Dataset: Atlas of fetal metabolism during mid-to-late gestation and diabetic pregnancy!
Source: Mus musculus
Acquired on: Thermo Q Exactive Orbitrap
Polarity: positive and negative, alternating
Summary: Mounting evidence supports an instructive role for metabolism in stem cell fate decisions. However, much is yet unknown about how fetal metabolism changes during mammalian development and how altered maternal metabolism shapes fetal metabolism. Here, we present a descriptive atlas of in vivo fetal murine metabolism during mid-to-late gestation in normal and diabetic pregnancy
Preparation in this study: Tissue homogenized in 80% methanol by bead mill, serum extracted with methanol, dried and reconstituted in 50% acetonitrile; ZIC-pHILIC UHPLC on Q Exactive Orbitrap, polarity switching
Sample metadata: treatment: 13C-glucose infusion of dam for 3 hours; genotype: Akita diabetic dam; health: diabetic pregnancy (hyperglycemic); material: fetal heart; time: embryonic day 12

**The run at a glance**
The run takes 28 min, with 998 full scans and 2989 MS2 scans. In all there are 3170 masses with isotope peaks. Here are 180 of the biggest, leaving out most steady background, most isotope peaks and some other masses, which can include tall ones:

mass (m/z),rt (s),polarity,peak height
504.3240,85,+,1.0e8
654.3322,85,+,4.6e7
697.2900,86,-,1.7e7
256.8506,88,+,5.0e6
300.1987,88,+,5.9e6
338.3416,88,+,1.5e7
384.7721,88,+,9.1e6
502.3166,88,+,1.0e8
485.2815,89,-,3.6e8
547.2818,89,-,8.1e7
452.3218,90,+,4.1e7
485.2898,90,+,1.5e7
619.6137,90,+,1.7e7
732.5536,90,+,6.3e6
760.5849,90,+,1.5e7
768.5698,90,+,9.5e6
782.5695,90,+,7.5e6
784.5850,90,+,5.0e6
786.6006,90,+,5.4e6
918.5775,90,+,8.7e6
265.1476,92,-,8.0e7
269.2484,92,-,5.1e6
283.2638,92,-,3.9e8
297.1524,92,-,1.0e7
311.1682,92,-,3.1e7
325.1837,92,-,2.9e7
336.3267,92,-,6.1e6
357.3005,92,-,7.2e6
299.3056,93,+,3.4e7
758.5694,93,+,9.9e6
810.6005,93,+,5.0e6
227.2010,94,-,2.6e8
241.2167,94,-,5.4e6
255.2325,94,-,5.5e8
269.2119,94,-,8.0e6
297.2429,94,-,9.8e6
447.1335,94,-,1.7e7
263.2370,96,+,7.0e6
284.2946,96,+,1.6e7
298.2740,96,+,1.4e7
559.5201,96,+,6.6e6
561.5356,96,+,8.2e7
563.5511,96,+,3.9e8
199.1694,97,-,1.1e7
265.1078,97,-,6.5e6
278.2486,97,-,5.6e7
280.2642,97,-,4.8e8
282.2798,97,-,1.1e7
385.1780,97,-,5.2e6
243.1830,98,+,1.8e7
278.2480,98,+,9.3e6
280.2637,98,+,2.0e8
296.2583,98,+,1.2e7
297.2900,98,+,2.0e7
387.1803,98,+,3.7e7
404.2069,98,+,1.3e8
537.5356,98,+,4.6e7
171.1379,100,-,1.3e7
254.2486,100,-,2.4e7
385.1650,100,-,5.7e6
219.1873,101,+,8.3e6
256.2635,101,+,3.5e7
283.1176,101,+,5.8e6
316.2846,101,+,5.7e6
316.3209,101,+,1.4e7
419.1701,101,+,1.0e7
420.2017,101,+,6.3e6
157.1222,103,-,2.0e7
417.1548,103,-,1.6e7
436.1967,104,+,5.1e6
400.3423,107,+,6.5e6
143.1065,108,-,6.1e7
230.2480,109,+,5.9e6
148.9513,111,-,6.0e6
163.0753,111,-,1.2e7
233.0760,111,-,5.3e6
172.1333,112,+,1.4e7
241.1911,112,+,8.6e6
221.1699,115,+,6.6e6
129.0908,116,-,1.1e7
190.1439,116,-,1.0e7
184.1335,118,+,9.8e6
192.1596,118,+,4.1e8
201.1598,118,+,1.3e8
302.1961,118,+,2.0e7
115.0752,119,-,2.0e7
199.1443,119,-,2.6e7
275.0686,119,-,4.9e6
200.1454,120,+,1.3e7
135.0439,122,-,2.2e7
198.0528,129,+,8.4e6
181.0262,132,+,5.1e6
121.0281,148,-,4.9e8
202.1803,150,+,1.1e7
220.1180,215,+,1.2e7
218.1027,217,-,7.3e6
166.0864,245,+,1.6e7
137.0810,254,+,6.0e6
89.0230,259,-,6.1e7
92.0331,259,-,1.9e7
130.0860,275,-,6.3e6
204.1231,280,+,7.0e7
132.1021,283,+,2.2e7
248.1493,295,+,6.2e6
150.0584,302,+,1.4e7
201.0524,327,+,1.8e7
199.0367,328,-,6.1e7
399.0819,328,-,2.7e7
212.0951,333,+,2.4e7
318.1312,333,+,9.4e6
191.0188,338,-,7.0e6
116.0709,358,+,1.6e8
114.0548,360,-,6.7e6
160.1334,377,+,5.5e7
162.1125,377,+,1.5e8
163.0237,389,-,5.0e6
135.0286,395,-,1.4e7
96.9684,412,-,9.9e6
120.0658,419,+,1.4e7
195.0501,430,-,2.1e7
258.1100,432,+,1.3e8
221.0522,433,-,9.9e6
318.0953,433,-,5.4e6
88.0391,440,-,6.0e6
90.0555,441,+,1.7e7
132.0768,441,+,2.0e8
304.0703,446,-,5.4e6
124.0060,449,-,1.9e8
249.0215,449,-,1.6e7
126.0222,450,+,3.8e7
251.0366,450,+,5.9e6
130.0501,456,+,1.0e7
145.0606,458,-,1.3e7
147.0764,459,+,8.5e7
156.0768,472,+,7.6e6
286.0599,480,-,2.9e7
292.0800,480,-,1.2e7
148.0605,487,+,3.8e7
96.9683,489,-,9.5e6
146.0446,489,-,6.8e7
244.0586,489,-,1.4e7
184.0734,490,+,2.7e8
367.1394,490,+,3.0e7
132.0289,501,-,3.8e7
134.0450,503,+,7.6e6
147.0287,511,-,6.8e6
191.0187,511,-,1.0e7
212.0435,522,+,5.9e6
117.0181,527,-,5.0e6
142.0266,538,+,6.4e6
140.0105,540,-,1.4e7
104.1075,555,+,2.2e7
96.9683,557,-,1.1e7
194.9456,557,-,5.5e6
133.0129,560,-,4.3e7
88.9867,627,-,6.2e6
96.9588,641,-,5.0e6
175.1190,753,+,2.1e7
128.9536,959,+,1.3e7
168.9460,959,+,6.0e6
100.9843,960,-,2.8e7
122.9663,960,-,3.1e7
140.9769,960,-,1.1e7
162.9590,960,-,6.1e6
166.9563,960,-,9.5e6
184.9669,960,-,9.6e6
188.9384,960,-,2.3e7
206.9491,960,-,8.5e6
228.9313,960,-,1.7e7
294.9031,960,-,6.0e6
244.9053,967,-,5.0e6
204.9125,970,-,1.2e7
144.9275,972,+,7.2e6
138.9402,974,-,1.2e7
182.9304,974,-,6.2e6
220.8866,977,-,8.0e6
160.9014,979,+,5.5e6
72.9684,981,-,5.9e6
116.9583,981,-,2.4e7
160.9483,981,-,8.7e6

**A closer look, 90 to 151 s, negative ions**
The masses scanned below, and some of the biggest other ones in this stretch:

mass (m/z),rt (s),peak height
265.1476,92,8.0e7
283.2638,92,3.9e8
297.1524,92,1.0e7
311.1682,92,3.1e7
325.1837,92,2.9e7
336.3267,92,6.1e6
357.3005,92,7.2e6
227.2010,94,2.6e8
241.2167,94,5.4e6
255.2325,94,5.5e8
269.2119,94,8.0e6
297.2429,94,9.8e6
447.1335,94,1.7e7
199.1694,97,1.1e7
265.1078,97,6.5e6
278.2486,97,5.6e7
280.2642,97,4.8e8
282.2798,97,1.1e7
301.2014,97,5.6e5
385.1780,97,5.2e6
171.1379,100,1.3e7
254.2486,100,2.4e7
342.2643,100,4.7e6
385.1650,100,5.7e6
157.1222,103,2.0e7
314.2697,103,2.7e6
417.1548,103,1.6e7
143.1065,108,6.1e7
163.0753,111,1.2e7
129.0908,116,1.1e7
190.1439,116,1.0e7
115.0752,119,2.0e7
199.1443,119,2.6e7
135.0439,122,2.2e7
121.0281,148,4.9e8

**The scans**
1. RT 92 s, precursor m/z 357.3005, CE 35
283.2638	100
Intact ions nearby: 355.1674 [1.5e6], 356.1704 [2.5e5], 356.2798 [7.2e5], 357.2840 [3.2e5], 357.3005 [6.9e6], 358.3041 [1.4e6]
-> Composition C21H41O4-; not identified further. A better scan would help confirm this.
Assigned peaks: 283.2638 C18H35O2- (loss of C3H6O2)

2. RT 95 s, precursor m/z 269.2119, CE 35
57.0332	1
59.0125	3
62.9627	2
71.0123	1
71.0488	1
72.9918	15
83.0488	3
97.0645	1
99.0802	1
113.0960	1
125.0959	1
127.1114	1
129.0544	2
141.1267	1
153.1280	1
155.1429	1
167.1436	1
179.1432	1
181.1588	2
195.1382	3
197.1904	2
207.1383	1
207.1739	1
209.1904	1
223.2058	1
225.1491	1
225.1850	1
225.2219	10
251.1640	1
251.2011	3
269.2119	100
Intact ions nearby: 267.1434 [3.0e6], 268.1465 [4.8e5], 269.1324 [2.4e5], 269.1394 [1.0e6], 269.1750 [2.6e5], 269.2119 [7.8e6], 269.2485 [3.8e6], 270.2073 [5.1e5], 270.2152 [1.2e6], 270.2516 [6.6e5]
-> Best ion formula, uncertain: C16H29O3-.

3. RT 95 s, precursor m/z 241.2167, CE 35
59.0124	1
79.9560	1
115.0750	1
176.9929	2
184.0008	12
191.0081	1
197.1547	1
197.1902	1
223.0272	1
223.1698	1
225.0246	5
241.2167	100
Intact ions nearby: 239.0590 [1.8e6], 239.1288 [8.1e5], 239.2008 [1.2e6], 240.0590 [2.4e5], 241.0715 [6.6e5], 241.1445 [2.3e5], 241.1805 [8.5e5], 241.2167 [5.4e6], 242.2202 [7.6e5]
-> Best ion formula, uncertain: C15H29O2-.

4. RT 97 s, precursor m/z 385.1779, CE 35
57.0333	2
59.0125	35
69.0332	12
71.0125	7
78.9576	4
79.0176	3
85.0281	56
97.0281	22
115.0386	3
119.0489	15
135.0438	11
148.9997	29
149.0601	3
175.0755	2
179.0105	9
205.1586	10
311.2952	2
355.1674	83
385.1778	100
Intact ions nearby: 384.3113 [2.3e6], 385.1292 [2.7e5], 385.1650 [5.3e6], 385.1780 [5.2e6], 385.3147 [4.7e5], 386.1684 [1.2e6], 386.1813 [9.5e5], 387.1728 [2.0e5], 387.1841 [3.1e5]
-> Likely metal adduct ion. The spectrum may be mixed.

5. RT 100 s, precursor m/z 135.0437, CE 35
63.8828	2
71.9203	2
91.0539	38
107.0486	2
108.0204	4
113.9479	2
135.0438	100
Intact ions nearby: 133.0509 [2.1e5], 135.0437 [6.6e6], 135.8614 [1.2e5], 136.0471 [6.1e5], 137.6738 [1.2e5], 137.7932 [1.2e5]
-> Neutral losses: CO2 to 91.0539. Fragments with one fitting formula: 108.0204 C4H2N3O-. No confident formula. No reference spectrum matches.

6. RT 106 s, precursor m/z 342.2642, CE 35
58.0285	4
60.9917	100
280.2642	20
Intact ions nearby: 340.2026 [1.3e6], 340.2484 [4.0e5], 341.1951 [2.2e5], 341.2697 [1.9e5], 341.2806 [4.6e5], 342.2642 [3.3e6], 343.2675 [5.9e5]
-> Composition C19H36NO4-; not identified further. This ion alone may not settle the call.

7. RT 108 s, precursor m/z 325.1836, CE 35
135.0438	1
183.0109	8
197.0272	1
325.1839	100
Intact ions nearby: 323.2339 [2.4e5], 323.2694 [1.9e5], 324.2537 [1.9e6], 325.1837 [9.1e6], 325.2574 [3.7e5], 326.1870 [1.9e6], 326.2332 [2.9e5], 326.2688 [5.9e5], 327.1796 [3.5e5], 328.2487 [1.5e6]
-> Best ion formula, uncertain: C18H29O3S-.

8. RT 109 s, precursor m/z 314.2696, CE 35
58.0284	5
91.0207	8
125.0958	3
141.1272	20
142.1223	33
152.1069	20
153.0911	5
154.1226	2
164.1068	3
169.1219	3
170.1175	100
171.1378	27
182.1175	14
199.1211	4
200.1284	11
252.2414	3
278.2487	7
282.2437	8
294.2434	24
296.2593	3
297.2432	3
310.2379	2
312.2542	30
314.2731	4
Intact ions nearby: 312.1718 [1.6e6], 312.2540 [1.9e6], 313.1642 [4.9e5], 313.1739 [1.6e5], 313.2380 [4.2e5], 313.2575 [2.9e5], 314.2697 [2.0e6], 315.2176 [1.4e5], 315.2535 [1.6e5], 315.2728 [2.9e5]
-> Composition C18H36NO3-; not identified further.

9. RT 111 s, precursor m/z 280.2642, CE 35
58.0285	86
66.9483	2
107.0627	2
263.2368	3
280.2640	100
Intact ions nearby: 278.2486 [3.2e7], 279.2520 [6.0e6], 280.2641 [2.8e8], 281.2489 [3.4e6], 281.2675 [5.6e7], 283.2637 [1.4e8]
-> Best ion formula, uncertain: C18H34NO-.

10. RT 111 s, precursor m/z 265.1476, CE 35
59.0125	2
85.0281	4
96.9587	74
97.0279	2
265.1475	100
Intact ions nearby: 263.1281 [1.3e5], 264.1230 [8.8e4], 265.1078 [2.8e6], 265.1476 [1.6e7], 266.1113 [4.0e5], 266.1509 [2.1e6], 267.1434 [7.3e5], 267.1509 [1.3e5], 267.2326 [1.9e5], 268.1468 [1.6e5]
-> Best ion formula, uncertain: C12H25O4S-. The call may need more than this one scan.

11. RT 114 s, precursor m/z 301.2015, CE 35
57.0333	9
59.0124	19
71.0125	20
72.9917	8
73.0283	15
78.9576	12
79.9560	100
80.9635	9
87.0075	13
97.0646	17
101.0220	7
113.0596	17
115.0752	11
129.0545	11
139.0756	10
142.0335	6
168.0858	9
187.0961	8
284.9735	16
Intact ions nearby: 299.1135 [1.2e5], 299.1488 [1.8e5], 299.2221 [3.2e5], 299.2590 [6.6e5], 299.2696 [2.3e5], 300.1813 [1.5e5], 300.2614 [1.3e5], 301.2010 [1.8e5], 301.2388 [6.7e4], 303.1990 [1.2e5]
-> Best ion formula, uncertain: C16H29O5-. Much of the strong signal is not assigned to this ion.

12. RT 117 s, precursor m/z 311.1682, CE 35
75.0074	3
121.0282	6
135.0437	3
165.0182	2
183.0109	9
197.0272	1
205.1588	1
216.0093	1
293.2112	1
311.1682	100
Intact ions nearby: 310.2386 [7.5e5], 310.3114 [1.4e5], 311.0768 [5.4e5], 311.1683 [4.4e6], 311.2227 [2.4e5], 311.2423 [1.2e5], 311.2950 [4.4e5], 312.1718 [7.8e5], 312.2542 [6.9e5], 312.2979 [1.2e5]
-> Best ion formula, uncertain: C17H27O3S-. A better scan would help confirm this.

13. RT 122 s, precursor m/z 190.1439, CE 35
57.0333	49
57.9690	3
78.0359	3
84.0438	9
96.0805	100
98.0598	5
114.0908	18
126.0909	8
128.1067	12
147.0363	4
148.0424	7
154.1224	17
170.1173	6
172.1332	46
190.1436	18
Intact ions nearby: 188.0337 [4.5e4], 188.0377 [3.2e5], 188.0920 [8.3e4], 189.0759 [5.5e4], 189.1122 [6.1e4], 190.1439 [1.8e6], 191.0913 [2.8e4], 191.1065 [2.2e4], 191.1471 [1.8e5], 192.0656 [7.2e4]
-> Composition C9H20NO3-; not identified further.

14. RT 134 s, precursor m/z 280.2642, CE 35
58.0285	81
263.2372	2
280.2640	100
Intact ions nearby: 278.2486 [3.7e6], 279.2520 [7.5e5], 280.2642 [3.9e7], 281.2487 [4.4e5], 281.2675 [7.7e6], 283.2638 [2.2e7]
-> Composition C18H34NO-; not identified further.

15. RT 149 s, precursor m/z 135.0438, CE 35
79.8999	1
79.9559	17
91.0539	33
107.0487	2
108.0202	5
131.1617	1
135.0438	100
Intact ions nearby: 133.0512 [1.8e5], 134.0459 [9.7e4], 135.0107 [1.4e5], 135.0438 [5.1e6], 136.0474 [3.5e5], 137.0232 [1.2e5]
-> Neutral losses: CO2 to 91.0539. Fragments with one fitting formula: 108.0202 C4H2N3O-. No confident formula. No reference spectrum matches.

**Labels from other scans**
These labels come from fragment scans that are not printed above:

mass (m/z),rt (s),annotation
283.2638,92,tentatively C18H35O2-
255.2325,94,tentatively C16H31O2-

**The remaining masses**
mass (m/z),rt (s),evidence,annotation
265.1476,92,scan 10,tentatively C12H25O4S-
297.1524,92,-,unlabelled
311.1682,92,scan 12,tentatively C17H27O3S-
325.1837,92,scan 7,tentatively C18H29O3S-
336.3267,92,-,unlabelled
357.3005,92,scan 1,probably C21H41O4-
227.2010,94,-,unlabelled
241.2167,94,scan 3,tentatively C15H29O2-
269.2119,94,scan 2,tentatively C16H29O3-
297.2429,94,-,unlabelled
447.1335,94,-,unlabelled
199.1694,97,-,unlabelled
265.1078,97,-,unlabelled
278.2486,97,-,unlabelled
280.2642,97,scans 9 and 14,tentatively C18H34NO-
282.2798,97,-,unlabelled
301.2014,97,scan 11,tentatively C16H29O5- (the spectrum may be mixed)
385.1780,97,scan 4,probably a metal adduct ion
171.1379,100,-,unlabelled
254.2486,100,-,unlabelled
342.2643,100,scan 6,probably C19H36NO4-
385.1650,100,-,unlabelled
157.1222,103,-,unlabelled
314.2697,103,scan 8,probably C18H36NO3-
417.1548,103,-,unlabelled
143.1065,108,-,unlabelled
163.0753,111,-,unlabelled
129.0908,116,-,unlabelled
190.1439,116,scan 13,probably C9H20NO3-
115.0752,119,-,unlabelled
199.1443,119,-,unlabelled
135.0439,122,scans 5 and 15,unlabelled
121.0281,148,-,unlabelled